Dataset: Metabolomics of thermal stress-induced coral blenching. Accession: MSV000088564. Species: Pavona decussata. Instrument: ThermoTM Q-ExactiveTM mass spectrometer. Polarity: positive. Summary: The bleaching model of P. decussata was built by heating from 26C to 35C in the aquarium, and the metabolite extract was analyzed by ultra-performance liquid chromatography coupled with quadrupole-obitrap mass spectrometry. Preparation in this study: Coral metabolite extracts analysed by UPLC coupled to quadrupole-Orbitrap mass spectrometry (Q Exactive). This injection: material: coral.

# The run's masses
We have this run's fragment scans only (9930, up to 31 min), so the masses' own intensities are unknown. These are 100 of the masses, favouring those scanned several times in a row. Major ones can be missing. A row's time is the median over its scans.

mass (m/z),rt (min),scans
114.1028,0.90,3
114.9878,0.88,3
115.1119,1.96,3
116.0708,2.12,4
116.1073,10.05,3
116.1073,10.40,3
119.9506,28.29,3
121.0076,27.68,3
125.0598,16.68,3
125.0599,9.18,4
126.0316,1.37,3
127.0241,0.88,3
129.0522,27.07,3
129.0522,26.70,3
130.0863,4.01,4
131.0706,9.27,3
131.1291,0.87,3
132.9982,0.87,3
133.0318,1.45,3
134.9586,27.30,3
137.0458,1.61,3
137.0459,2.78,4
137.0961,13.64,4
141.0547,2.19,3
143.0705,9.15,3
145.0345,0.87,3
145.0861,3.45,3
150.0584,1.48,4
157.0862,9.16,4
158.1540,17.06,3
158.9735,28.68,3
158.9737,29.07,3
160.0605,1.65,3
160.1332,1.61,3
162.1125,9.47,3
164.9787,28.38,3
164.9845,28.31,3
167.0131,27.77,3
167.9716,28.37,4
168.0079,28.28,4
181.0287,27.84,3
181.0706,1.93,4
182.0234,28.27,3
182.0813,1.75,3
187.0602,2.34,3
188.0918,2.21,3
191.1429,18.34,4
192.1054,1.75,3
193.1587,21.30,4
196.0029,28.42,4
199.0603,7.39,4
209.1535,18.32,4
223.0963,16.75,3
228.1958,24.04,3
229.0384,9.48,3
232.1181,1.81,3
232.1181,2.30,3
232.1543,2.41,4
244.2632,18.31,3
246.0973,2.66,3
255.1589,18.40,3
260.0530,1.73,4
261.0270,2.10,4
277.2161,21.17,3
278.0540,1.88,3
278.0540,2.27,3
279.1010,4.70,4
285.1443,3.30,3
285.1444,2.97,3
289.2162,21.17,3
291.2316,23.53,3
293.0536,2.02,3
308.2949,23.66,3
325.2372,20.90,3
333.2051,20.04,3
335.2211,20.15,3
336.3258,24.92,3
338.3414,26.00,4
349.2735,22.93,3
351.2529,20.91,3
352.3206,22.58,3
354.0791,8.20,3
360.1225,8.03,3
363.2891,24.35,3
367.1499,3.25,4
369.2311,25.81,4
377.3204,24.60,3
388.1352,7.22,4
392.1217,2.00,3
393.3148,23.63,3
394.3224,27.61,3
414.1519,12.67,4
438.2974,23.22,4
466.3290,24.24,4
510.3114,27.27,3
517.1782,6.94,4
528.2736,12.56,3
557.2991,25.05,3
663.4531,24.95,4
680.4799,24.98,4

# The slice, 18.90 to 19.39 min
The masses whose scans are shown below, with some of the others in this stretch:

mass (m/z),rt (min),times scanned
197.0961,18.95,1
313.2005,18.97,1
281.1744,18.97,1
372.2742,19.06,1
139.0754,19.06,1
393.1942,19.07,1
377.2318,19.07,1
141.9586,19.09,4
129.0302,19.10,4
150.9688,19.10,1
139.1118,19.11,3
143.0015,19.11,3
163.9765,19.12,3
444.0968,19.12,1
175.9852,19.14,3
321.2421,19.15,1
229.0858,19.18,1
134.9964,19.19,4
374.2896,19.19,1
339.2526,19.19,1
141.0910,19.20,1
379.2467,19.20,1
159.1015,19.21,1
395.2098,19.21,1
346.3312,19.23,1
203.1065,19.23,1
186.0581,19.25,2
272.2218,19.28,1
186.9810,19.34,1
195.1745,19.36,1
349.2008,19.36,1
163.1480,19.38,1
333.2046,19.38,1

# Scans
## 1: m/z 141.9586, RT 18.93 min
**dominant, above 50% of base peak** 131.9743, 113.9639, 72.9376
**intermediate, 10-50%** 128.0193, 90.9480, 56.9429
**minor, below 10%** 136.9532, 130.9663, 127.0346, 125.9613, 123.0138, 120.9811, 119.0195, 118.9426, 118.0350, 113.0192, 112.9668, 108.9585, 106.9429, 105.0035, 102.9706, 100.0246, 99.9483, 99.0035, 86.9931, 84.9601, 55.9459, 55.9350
Probably not a sample metabolite as such: iron adduct ion, FeC3H4NO2+.

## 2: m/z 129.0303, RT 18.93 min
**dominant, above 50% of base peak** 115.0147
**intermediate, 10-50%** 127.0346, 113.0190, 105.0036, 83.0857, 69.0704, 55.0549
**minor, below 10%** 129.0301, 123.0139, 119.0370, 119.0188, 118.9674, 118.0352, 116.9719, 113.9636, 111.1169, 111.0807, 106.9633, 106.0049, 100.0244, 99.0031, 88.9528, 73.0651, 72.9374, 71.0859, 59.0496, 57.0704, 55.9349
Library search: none. Formula: undetermined.

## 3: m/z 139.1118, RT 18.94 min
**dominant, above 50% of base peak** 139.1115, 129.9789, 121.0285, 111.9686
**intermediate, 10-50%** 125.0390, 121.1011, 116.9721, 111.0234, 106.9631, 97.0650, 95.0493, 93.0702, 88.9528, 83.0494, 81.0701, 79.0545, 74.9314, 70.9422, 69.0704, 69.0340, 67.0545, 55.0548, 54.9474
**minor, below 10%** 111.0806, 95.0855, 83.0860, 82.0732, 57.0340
The ion is C9H15O+. Much of the strong signal is not assigned to this ion.

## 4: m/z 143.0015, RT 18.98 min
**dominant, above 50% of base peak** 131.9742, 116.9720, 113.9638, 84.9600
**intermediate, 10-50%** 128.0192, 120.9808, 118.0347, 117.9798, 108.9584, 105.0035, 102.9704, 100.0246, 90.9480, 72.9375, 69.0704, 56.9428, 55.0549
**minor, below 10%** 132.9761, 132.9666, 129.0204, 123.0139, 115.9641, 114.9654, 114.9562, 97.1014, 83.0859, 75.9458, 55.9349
Likely inorganic or metal-containing ion.

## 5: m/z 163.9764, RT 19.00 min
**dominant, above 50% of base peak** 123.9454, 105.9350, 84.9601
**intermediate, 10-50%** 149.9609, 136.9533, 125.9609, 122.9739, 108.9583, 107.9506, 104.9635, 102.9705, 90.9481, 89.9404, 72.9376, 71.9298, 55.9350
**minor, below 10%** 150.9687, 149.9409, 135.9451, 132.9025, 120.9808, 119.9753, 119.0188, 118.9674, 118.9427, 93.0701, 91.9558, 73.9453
Likely inorganic or metal-containing ion.

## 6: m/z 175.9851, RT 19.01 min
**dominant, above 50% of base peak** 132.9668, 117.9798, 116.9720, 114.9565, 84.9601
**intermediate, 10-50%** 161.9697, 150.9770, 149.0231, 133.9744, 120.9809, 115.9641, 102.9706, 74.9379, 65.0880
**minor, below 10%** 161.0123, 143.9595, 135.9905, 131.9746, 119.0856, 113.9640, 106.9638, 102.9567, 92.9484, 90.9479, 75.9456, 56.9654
Likely inorganic or metal-containing ion.

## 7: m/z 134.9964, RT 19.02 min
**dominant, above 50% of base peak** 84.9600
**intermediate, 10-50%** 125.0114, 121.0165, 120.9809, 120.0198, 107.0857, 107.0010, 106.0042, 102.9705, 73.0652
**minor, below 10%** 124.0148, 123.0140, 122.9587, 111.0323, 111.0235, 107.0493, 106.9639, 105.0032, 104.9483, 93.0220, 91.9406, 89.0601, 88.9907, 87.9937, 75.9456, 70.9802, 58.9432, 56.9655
Likely metal adduct ion.

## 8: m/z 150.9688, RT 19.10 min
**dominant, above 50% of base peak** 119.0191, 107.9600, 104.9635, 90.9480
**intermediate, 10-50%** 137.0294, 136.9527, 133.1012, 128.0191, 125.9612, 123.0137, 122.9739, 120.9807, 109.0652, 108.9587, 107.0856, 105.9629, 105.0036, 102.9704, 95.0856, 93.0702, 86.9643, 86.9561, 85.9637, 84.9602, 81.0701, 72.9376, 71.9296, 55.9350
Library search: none. Formula: undetermined. Losses from the precursor: CO to 122.9739, C2H2O to 108.9587, CH2O2 to 104.9635, C2H4O2 to 90.9480.

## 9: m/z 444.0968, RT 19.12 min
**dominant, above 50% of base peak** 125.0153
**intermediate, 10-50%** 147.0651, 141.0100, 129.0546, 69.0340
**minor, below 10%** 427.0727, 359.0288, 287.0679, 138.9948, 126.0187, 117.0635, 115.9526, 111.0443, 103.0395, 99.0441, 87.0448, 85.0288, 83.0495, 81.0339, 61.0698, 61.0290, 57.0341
C20H24Cl2NO6+; most likely C20H20Cl2O6 as [M+NH4]+. No structure assigned.
Structure candidates for C20H20Cl2O6 [M+NH4]+, most likely first: OCC(O)C1OC(c2cccc(Cl)c2)OC2COC(c3cccc(Cl)c3)OC21, p=8% | OCC1OC(c2cccc(Cl)c2)OCC(O)C2OC(c3cccc(Cl)c3)OC12, p=5% | OCC(O)C1OC(c2ccc(Cl)cc2)OC2COC(c3ccc(Cl)cc3)OC21, p=5% | OC(C1COC(c2ccc(Cl)cc2)O1)C(O)C1COC(c2ccc(Cl)cc2)O1, p=4% | OCC(O)C1OC(c2ccc(Cl)cc2)OCC2OC(c3ccc(Cl)cc3)OC21, p=4% | something else, p=74%
Peaks: 69.0340 = C4H5O+ | 81.0339 = C5H5O+ | 83.0495 = C5H7O+ | 85.0288 = C4H5O2+ | 111.0443 = C6H7O2+ | 125.0153 = C7H6Cl+ | 129.0546 = C6H9O3+ | 141.0100 = C7H6ClO+ | 147.0651 = C6H11O4+ | 287.0679 = C13H16ClO5+

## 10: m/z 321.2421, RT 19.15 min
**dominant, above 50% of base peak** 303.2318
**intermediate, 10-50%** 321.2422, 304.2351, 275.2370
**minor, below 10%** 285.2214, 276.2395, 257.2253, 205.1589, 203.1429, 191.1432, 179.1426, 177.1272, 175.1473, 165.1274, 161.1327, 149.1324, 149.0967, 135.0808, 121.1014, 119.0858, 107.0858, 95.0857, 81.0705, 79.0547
The ion is C20H33O3+.
Peaks: 107.0858 = C8H11+ | 275.2370 = C19H31O+ loss of CH2O2 | 285.2214 = C20H29O+ loss of 2 H2O | 303.2318 = C20H31O2+ loss of H2O | 321.2422 = C20H33O3+ (precursor)

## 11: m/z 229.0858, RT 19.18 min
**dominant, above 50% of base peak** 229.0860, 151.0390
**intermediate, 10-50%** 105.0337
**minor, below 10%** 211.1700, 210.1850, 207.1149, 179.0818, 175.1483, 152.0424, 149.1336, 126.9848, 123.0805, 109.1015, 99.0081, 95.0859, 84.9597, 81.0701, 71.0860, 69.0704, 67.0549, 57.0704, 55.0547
The ion is C14H13O3+. Likely class: Benzene and substituted derivatives.
Peaks: 55.0547 = C4H7+ | 81.0701 = C6H9+ | 99.0081 = C4H3O3+ | 105.0337 = C7H5O+ | 151.0390 = C8H7O3+ loss of C6H6 | 229.0860 = C14H13O3+ (precursor)

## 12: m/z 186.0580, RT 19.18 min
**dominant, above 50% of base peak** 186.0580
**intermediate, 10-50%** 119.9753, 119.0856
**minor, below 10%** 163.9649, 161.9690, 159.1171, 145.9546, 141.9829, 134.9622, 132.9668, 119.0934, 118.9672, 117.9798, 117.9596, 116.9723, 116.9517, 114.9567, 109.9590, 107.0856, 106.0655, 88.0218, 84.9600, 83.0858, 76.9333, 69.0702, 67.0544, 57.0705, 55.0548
Likely inorganic or metal-containing ion.

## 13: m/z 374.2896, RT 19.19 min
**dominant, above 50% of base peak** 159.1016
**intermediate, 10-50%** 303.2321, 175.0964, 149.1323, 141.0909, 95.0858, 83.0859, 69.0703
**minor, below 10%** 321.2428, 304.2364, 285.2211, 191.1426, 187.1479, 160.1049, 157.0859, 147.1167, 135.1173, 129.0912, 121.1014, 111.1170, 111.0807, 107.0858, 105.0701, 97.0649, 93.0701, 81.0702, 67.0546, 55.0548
Tentatively the lipid FA 20:2;O3 (C20H36O5, [M+NH4]+).
Peaks: 67.0546 = C5H7+ | 69.0703 = C5H9+ | 81.0702 = C6H9+ | 83.0859 = C6H11+ | 93.0701 = C7H9+ | 95.0858 = C7H11+ | 107.0858 = C8H11+ | 111.0807 = C7H11O+ | 121.1014 = C9H13+ | 141.0909 = C8H13O2+ | 149.1323 = C11H17+ | 157.0859 = C8H13O3+ | 159.1016 = C8H15O3+ | 175.0964 = C8H15O4+ | 285.2211 = C20H29O+ | 303.2321 = C20H31O2+ | 321.2428 = C20H33O3+ loss of 2 H2O + NH3

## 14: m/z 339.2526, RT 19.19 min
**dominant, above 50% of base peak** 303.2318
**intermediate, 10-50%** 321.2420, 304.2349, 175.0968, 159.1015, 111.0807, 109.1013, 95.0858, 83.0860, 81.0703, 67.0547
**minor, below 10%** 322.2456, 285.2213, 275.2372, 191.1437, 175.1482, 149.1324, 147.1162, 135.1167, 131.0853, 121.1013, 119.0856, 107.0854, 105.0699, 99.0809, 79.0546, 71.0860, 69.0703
Comes out with scan 13, and together they fit one molecule, C20H36O5, as [M+NH4]+ there and [M+H-H2O]+ here. So this ion is probably C20H35O4+.
Peaks: 67.0547 = C5H7+ | 69.0703 = C5H9+ | 79.0546 = C6H7+ | 81.0703 = C6H9+ | 83.0860 = C6H11+ | 95.0858 = C7H11+ | 105.0699 = C8H9+ | 107.0854 = C8H11+ | 109.1013 = C8H13+ | 111.0807 = C7H11O+ | 119.0856 = C9H11+ | 121.1013 = C9H13+ | 131.0853 = C10H11+ | 135.1167 = C10H15+ | 147.1162 = C11H15+ | 149.1324 = C11H17+ | 175.1482 = C13H19+ | 191.1437 = C13H19O+ | 285.2213 = C20H29O+ loss of 3 H2O | 303.2318 = C20H31O2+ loss of 2 H2O | 321.2420 = C20H33O3+ loss of H2O

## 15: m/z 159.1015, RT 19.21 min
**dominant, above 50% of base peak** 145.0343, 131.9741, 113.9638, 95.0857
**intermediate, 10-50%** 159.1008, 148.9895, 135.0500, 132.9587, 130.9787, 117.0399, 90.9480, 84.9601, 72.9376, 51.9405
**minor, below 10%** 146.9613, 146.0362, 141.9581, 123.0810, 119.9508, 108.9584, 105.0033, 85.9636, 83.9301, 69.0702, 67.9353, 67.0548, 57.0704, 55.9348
The ion is C8H15O3+. Much of the strong signal is not assigned to this ion.

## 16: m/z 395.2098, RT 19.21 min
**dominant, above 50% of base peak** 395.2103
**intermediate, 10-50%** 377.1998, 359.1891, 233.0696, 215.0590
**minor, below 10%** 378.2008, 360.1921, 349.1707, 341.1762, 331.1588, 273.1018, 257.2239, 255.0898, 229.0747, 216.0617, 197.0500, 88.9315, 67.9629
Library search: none. Formula candidates: C20H32N2O4P+ 0.15; C21H32ClN2O3+ 0.15. Losses from the precursor: H2O to 377.1998, 2 H2O to 359.1891.

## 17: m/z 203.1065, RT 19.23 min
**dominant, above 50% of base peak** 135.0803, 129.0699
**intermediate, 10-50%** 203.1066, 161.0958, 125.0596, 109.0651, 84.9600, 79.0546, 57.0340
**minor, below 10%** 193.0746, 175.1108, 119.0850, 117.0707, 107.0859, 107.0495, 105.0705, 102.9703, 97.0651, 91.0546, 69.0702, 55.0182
The ion is C13H15O2+.
Peaks: 55.0182 = C3H3O+ | 57.0340 = C3H5O+ | 69.0702 = C5H9+ | 79.0546 = C6H7+ | 97.0651 = C6H9O+ | 105.0705 = C8H9+ loss of C5H6O2 | 107.0495 = C7H7O+ loss of C6H8O | 107.0859 = C8H11+ loss of C5H4O2 | 109.0651 = C7H9O+ loss of C6H6O | 117.0707 = C9H9+ loss of C4H6O2 | 119.0850 = C9H11+ loss of C4H4O2 | 125.0596 = C7H9O2+ loss of C6H6 | 129.0699 = C10H9+ loss of C3H6O2 | 135.0803 = C9H11O+ loss of C4H4O | 161.0958 = C11H13O+ loss of C2H2O | 203.1066 = C13H15O2+ (precursor)

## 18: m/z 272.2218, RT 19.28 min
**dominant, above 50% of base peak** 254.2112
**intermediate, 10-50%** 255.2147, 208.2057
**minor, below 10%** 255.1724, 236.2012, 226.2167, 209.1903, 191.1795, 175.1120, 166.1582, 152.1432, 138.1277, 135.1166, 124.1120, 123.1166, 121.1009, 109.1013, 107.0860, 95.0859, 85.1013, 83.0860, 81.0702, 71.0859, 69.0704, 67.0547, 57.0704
C15H30NO3+; most likely C15H29NO3 as [M+H]+. No structure assigned.
Peaks: 95.0859 = C7H11+ | 109.1013 = C8H13+ | 152.1432 = C10H18N+ | 191.1795 = C14H23+ | 208.2057 = C14H26N+ loss of CH2O2 + H2O | 226.2167 = C14H28NO+ loss of CH2O2 | 254.2112 = C15H28NO2+ loss of H2O

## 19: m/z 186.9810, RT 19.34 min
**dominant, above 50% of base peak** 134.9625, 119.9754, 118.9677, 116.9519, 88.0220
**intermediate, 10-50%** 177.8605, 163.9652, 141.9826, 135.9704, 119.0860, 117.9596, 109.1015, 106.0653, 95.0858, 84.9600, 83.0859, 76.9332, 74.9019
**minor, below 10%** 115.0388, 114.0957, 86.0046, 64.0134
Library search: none. Formula: undetermined.

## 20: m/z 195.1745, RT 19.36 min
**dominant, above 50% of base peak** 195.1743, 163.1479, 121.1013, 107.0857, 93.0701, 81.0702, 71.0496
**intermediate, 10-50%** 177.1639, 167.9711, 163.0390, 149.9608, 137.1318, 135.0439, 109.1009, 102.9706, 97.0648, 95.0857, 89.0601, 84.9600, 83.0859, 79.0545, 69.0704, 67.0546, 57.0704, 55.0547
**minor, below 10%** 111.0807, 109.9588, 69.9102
The ion is C13H23O+.
Peaks: 55.0547 = C4H7+ | 57.0704 = C4H9+ | 67.0546 = C5H7+ | 69.0704 = C5H9+ | 71.0496 = C4H7O+ | 79.0545 = C6H7+ | 81.0702 = C6H9+ | 83.0859 = C6H11+ | 93.0701 = C7H9+ | 95.0857 = C7H11+ | 97.0648 = C6H9O+ loss of C7H14 | 107.0857 = C8H11+ loss of C5H12O | 109.1009 = C8H13+ loss of C5H10O | 111.0807 = C7H11O+ loss of C6H12 | 121.1013 = C9H13+ loss of C4H10O | 137.1318 = C10H17+ loss of C3H6O | 163.1479 = C12H19+ loss of CH4O | 177.1639 = C13H21+ loss of H2O | 195.1743 = C13H23O+ (precursor)

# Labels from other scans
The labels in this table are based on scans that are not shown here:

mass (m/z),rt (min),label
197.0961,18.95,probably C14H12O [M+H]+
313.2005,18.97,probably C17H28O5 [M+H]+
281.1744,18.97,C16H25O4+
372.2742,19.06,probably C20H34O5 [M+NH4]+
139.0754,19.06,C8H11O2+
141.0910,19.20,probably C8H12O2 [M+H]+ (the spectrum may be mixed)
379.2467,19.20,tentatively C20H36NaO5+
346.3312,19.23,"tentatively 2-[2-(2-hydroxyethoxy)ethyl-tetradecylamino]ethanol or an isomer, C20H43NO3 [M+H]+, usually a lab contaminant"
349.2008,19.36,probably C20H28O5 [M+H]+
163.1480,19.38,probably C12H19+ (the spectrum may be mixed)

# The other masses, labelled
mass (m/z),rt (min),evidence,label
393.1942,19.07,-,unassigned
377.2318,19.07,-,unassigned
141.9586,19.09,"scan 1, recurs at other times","probably an iron adduct ion (perhaps background, or a peak's tail)"
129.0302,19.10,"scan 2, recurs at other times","unassigned (perhaps background, or a peak's tail)"
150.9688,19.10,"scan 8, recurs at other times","unassigned (perhaps background, or a peak's tail)"
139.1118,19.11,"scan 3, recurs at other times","probably C9H15O+ (the spectrum may be mixed) (perhaps background, or a peak's tail)"
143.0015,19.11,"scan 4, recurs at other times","probably an inorganic or metal-containing ion (perhaps background, or a peak's tail)"
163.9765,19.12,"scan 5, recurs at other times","probably an inorganic or metal-containing ion (perhaps background, or a peak's tail)"
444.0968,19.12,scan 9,probably C20H20Cl2O6 [M+NH4]+
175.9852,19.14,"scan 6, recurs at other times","probably an inorganic or metal-containing ion (perhaps background, or a peak's tail)"
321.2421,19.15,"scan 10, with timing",probably [M+H-2H2O]+ of the molecule that gives 374.2896 (tentatively FA 20:2;O3)
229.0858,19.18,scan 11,C14H13O3+
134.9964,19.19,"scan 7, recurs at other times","probably a metal adduct ion (perhaps background, or a peak's tail)"
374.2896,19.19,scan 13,"tentatively FA 20:2;O3, C20H36O5 [M+NH4]+"
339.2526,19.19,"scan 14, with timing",probably [M+H-H2O]+ of the molecule that gives 374.2896 (tentatively FA 20:2;O3)
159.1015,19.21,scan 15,probably C8H15O3+ (the spectrum may be mixed)
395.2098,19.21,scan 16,unassigned
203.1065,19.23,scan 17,C13H15O2+
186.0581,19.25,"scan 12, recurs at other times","probably an inorganic or metal-containing ion (perhaps background, or a peak's tail)"
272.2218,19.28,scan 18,probably C15H29NO3 [M+H]+
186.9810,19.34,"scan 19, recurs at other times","unassigned (perhaps background, or a peak's tail)"
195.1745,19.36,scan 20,C13H23O+
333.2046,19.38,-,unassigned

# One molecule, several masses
- At 19.19 min, 3 masses probably come from one molecule, tentatively FA 20:2;O3 (C20H36O5): 374.2896 [M+NH4]+, 339.2526 [M+H-H2O]+ and 321.2421 [M+H-2H2O]+.